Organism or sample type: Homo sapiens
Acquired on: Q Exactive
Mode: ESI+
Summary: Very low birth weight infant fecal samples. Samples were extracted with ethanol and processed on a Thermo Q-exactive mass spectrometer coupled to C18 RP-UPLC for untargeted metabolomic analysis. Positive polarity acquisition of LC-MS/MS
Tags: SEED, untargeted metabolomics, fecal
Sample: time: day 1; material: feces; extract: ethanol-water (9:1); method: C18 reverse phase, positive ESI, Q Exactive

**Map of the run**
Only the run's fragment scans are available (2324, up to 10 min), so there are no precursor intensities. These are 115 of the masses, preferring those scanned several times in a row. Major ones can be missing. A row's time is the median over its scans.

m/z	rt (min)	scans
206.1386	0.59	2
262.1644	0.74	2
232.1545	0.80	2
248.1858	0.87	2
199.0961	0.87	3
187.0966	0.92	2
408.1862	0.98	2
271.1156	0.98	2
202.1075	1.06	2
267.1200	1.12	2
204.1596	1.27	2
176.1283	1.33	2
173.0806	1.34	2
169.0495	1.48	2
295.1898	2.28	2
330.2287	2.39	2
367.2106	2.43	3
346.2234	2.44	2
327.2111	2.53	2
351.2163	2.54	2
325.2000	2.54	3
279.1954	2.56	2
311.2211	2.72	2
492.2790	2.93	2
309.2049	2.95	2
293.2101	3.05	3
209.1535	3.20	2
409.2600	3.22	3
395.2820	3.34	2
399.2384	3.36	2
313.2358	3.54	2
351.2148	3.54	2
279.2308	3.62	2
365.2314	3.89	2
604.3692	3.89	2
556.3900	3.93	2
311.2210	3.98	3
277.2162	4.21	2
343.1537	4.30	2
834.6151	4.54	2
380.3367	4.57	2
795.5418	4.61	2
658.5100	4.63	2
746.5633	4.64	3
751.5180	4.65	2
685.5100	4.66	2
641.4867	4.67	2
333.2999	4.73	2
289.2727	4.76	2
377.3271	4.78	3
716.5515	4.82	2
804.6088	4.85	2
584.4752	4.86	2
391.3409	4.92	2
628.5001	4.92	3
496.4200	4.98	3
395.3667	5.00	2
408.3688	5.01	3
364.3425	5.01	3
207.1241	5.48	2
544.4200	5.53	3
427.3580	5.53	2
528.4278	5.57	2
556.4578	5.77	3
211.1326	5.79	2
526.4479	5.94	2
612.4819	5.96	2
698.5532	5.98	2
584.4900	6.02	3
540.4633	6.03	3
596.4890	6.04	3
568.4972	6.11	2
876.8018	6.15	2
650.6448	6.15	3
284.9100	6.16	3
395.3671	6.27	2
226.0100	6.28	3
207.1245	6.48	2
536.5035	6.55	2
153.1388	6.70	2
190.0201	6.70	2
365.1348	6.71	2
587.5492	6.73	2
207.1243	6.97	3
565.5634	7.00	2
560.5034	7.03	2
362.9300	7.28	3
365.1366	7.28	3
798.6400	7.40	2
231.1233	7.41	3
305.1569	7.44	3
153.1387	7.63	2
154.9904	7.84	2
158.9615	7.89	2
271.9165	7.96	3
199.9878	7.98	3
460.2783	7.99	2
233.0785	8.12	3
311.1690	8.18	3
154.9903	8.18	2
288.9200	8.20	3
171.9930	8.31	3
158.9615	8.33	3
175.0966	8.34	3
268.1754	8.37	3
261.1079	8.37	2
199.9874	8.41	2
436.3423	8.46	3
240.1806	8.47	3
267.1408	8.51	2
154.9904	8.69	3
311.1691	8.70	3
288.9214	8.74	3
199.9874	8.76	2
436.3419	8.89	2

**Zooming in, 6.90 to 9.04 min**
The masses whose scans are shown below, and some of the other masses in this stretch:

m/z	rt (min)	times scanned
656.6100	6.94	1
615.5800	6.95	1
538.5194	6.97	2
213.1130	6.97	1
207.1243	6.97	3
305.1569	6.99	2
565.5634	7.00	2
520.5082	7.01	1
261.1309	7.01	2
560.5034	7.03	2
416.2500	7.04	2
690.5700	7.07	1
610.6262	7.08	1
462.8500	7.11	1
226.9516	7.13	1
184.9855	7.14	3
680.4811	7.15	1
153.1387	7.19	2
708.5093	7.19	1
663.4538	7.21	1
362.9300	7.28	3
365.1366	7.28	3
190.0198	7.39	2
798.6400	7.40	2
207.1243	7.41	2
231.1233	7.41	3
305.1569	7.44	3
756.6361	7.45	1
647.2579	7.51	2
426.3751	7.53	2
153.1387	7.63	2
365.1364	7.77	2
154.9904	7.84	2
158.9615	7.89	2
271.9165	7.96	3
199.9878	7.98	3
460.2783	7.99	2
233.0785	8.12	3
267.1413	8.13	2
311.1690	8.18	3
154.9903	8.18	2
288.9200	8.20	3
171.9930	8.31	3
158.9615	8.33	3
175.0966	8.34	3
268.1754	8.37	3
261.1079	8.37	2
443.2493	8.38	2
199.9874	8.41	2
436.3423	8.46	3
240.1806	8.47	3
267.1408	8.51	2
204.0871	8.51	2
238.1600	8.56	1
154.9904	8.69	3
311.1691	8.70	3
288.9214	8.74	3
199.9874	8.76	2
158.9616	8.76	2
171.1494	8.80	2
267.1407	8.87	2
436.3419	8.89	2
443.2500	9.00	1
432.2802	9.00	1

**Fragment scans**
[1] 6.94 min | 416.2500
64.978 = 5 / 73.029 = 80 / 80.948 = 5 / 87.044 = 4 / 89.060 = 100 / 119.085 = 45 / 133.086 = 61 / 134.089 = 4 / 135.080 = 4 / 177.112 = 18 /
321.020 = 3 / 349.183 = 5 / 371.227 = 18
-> Ion C17H38NO10+, likely [M+NH4]+ of C17H34O10; structure open. Estimated probability 0.88.
Assigned peaks: 371.227 C16H35O9+ (CH3NO lost); 177.112 C8H17O4+; 135.080 C9H11O+; 133.086 C6H13O3+; 119.085 C9H11+; 89.060 C4H9O2+; 73.029 C3H5O2+
Chance of each structure for C17H34O10 [M+NH4]+: 0.21 O=COCCOCCOCCOCCOCCOCCOCCOCCO (in silico); 0.79 other

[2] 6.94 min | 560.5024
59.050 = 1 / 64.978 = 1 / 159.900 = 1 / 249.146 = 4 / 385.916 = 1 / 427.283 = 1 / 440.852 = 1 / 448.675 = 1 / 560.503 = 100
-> The ion is C34H67NNaO3+. Another ion of the same compound would help confirm this.

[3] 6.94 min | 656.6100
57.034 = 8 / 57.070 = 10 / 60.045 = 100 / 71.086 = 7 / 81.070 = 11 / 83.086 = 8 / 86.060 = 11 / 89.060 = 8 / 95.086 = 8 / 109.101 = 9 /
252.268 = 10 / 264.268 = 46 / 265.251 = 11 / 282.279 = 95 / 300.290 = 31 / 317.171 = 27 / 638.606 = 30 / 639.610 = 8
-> Low-mass fragments fit 109.101 C8H13+, 95.086 C7H11+, 89.060 C4H9O2+, 86.060 C4H8NO+, 83.086 C6H11+, 81.070 C6H9+, 71.086 C5H11+, 60.045 C2H6NO+, 57.070 C4H9+, 57.034 C3H5O+.

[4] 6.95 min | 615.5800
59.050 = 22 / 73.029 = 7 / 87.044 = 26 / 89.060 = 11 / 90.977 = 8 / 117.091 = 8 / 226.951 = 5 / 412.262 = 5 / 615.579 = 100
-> Likely inorganic or metal-containing ion. Estimated probability 0.80.

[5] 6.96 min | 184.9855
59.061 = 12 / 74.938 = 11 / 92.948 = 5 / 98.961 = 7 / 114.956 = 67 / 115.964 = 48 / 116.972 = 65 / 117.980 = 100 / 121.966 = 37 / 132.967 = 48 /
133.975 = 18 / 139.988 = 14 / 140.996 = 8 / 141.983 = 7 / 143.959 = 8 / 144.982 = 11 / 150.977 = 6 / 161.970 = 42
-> Likely inorganic or metal-containing ion. Estimated probability 0.80.

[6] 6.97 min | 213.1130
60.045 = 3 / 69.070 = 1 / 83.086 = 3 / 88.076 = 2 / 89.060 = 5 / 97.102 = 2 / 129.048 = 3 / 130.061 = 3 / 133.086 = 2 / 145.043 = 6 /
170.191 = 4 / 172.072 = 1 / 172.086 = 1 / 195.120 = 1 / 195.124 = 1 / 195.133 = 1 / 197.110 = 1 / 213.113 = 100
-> Best ion formula, uncertain: C12H13N4+. Another ion of the same compound would help confirm this.

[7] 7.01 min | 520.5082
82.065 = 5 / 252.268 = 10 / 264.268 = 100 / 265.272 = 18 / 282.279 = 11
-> The ion is C34H66NO2+. Estimated probability 1.00.
Assigned peaks: 282.279 C18H36NO+; 264.268 C18H34N+; 252.268 C17H34N+; 82.065 C5H8N+

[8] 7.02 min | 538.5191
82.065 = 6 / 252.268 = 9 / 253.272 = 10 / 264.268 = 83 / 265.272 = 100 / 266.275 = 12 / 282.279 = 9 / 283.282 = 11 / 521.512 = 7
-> Fragments are those of a ceramide. Mass fits Cer 18:1;O2/16:0, C34H67NO3, as [M+H]+.
Assigned peaks: 282.279 C18H36NO+; 264.268 C18H34N+; 252.268 C17H34N+; 82.065 C5H8N+

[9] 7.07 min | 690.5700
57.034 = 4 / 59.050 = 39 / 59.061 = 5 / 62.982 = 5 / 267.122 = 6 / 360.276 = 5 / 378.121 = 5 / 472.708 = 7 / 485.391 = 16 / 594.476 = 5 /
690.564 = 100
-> Low-mass fragments fit 59.061 C2H7N2+, 59.050 C3H7O+, 57.034 C3H5O+.

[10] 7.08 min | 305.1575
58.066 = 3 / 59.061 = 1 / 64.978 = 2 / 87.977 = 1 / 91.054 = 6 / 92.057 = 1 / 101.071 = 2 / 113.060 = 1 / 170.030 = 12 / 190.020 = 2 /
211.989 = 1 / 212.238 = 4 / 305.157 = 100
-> The ion is C12H26NaO7+. Another ion of the same compound would help confirm this.

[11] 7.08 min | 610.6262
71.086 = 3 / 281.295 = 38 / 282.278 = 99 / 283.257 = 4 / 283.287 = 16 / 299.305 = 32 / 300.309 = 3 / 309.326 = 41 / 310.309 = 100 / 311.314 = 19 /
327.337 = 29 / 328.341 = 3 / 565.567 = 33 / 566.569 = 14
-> Best ion formula, uncertain: C38H80N3O2+. Another ion of the same compound would help confirm this. Estimated probability 0.66.
Assigned peaks: 565.567 C36H73N2O2+ (C2H7N lost); 327.337 C20H43N2O+; 310.309 C20H40NO+; 309.326 C20H41N2+; 299.305 C18H39N2O+; 282.278 C18H36NO+; 281.295 C18H37N2+

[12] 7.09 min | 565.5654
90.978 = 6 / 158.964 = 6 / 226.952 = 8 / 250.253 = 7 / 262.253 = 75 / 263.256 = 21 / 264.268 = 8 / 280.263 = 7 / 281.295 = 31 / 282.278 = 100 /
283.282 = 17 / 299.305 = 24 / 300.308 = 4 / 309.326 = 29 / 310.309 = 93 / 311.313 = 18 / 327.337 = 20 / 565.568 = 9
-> Tentatively N-[2-(hexadecanoylamino)ethyl]octadecanamide, CCCCCCCCCCCCCCCCCC(=O)NCCNC(=O)CCCCCCCCCCCCCCC or a related isomer (C36H72N2O2, [M+H]+). This scan alone may not settle the call. Estimated probability 0.69.
Assigned peaks: 565.568 precursor; 327.337 C20H43N2O+; 310.309 C20H40NO+; 309.326 C20H41N2+; 299.305 C18H39N2O+; 282.278 C18H36NO+; 281.295 C18H37N2+; 280.263 C18H34NO+; 264.268 C18H34N+; 262.253 C18H32N+; 250.253 C17H32N+

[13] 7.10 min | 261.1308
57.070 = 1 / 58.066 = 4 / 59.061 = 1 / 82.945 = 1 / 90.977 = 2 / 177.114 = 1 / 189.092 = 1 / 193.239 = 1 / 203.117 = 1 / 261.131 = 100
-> The ion is C10H22NaO6+. Another ion of the same compound would help confirm this.

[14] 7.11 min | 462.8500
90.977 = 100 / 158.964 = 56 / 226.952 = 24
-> Likely salt cluster ion: C4H8O10Cl2Na6K+. Estimated probability 0.87.

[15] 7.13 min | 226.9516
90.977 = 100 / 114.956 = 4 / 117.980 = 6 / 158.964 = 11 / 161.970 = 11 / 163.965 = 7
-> Likely salt cluster ion. Estimated probability 0.80.

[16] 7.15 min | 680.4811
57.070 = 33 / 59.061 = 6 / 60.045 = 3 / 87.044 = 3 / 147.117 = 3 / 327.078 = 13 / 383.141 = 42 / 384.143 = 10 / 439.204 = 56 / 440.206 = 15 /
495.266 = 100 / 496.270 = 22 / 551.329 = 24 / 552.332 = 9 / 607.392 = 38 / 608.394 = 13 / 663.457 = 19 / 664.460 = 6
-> Likely Tris(2,4-di-tert-butylphenyl)phosphate, CC(C)(C)c1ccc(OP(=O)(Oc2ccc(C(C)(C)C)cc2C(C)(C)C)Oc2ccc(C(C)(C)C)cc2C(C)(C)C)c(C(C)(C)C)c1 (C42H63O4P, [M+NH4]+). Estimated probability 0.85. Class: Organic phosphoric acids and derivatives.
Assigned peaks: 663.457 C42H64O4P+ (NH3 lost); 607.392 C38H56O4P+ (C4H11N lost); 551.329 C34H48O4P+ (C8H19N lost); 495.266 C30H40O4P+ (C12H27N lost); 439.204 C26H32O4P+; 383.141 C22H24O4P+; 327.078 C18H16O4P+; 57.070 C4H9+ (piece *C(C)(C)C)
Chance of each structure for C42H63O4P [M+NH4]+: 0.85 Tris(2,4-di-tert-butylphenyl)phosphate, CC(C)(C)c1ccc(OP(=O)(Oc2ccc(C(C)(C)C)cc2C(C)(C)C)Oc2ccc(C(C)(C)C)cc2C(C)(C)C)c(C(C)(C)C)c1; 0.15 other

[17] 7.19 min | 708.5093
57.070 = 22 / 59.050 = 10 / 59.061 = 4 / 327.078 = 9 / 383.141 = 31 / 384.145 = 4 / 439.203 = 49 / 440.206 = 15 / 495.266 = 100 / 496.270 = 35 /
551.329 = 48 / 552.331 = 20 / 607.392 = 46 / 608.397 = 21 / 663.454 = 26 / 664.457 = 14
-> Mass differences fit C2H7N to 663.454. Low-mass fragments fit 59.050 C3H7O+, 57.070 C4H9+. Ranked ion formulas (unconfirmed): C37H76NO7P2+ 0.29.

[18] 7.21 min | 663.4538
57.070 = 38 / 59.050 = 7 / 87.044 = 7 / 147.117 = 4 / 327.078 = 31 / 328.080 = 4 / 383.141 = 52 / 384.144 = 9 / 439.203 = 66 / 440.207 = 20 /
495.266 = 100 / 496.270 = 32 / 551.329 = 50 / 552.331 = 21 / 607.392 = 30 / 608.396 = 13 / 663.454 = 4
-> Appears at about the same time as scan 16, and together they fit one molecule, C42H63O4P, as [M+NH4]+ there and [M+H]+ here. [M+H]+, C42H63O4P, CC(C)(C)c1ccc(OP(=O)(Oc2ccc(C(C)(C)C)cc2C(C)(C)C)Oc2ccc(C(C)(C)C)cc2C(C)(C)C)c(C(C)(C)C)c1, Tris(2,4-di-tert-butylphenyl)phosphate [level 2].
Assigned peaks: 663.454 precursor; 607.392 C38H56O4P+ (C4H8 lost); 551.329 C34H48O4P+ (C8H16 lost); 495.266 C30H40O4P+ (C12H24 lost); 439.203 C26H32O4P+; 383.141 C22H24O4P+; 327.078 C18H16O4P+

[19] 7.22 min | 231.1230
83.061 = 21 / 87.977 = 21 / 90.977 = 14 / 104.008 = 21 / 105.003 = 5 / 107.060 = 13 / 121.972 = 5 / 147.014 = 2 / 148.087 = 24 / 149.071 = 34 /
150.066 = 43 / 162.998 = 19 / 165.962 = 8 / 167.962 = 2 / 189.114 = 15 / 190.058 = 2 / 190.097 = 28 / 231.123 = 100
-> Best ion formula, uncertain: C12H15N4O+. The call may need more than this one scan. Estimated probability 0.80.
Assigned peaks: 231.123 precursor; 190.097 C10H12N3O+ (C2H3N lost); 189.114 C10H13N4+ (C2H2O lost); 150.066 C7H8N3O+ (C5H7N lost); 149.071 C8H9N2O+ (C4H6N2 lost); 148.087 C8H10N3+ (C4H5NO lost); 107.060 C6H7N2+ (C6H8N2O lost); 83.061 C4H7N2+ (C8H8N2O lost)

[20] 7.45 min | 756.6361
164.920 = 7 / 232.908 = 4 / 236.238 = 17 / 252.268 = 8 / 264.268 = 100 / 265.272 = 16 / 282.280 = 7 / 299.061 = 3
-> The fragments point to hexosylceramide: HexCer 18:1;O2/20:0, C44H85NO8, [M+H]+. Double-bond positions are not determined.
Assigned peaks: 282.280 C18H36NO+; 264.268 C18H34N+; 252.268 C17H34N+; 236.238 C16H30N+

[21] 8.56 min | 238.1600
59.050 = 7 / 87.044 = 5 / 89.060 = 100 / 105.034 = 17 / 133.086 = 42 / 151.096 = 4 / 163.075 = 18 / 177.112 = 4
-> Low-mass fragments fit 89.060 C4H9O2+, 59.050 C3H7O+. Possible markers: 89.060 (polyethylene glycol unit).

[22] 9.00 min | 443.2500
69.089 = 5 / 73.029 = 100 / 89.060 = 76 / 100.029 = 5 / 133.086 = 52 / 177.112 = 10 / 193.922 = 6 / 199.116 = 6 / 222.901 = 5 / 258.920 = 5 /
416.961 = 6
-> Ion C19H39O11+, likely [M+H]+ of C19H38O11; structure open. Estimated probability 0.75.
Assigned peaks: 177.112 C8H17O4+; 133.086 C6H13O3+; 89.060 C4H9O2+; 73.029 C3H5O2+
Chance of each structure for C19H38O11 [M+H]+: 0.17 O=COCCOCCOCCOCCOCCOCCOCCOCCOCCO (in silico); 0.05 O=C(O)CCOCCOCCOCCOCCOCCOCCOCCOCCO; 0.78 other

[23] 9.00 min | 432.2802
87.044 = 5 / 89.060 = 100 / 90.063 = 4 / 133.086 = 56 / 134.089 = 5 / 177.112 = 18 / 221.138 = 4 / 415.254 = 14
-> Likely Nonaethylene glycol, OCCOCCOCCOCCOCCOCCOCCOCCOCCO (C18H38O10, [M+NH4]+). Estimated probability 0.88.
Assigned peaks: 415.254 C18H39O10+ (NH3 lost); 177.112 C8H17O4+ (piece *CCOCCOCCOCCO); 133.086 C6H13O3+ (piece *CCOCCOCCO); 89.060 C4H9O2+ (piece *CCOCCO); 87.044 C4H7O2+
Chance of each structure for C18H38O10 [M+NH4]+: 0.88 Nonaethylene glycol, OCCOCCOCCOCCOCCOCCOCCOCCOCCO; 0.12 other

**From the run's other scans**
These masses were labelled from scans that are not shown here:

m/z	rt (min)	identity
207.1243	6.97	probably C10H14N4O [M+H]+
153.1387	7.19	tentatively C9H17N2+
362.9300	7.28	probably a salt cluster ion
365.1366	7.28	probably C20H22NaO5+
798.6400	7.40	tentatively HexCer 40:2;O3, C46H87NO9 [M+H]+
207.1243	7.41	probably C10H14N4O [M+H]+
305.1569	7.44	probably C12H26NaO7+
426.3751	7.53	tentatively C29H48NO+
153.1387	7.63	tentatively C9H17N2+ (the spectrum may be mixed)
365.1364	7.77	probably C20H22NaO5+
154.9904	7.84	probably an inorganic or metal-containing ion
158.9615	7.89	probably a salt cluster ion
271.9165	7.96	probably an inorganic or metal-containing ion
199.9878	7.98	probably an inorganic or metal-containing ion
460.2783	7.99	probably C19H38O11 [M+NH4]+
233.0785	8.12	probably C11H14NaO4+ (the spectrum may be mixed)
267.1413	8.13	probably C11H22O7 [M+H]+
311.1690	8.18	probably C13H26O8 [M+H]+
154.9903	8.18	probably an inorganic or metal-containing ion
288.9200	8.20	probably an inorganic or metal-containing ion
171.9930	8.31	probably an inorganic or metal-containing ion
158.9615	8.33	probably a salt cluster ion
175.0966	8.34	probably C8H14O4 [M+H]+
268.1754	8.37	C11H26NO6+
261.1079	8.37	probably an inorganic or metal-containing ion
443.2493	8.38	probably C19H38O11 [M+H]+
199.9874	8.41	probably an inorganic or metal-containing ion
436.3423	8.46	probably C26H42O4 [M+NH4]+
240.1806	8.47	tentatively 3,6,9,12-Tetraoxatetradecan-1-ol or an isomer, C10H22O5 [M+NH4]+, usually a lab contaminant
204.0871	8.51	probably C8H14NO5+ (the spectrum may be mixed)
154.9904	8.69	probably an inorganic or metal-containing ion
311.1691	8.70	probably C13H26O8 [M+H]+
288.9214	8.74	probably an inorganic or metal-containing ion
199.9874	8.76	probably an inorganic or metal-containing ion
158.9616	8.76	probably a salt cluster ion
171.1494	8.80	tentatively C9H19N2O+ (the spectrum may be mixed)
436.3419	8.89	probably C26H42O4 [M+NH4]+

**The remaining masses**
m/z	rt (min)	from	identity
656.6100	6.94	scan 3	unassigned
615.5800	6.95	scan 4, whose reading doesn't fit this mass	unassigned
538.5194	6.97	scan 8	Cer 18:1;O2/16:0, C34H67NO3 [M+H]+
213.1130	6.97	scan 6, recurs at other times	tentatively C12H13N4+ (perhaps background, or a peak's tail)
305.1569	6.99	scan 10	probably C12H26NaO7+
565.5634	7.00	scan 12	tentatively N-[2-(hexadecanoylamino)ethyl]octadecanamide or an isomer, C36H72N2O2 [M+H]+, usually a lab contaminant
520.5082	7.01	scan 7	C34H66NO2+
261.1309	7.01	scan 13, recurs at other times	probably C10H22NaO6+ (perhaps background, or a peak's tail)
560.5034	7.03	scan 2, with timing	probably [M+Na]+ of the molecule that gives 538.5194 (Cer 18:1;O2/16:0)
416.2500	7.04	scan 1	probably C17H34O10 [M+NH4]+
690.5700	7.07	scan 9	unassigned
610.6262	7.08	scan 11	tentatively C38H80N3O2+
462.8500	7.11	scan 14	probably a salt cluster ion
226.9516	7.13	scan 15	probably a salt cluster ion
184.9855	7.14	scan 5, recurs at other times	probably an inorganic or metal-containing ion (perhaps background, or a peak's tail)
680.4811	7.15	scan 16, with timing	probably [M+NH4]+ of the molecule that gives 663.4538 (putatively Tris(2,4-di-tert-butylphenyl)phosphate), usually a lab contaminant
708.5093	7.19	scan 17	unassigned
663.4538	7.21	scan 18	putatively Tris(2,4-di-tert-butylphenyl)phosphate, C42H63O4P [M+H]+, usually a lab contaminant
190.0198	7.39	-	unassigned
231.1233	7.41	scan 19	tentatively C12H15N4O+
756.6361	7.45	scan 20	HexCer 18:1;O2/20:0, C44H85NO8 [M+H]+
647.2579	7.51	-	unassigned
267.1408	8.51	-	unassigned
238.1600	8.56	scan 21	unassigned
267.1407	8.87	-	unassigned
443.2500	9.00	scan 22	probably C19H38O11 [M+H]+
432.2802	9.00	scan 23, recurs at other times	likely Nonaethylene glycol, C18H38O10 [M+NH4]+, usually a lab contaminant (perhaps background, or a peak's tail)

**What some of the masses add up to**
- At 6.97 min, 2 masses probably come from one molecule, Cer 18:1;O2/16:0 (C34H67NO3): 538.5194 [M+H]+ and 560.5034 [M+Na]+.
- At 7.21 min, 2 masses probably come from one molecule, putatively Tris(2,4-di-tert-butylphenyl)phosphate (C42H63O4P), usually a lab contaminant: 663.4538 [M+H]+ and 680.4811 [M+NH4]+.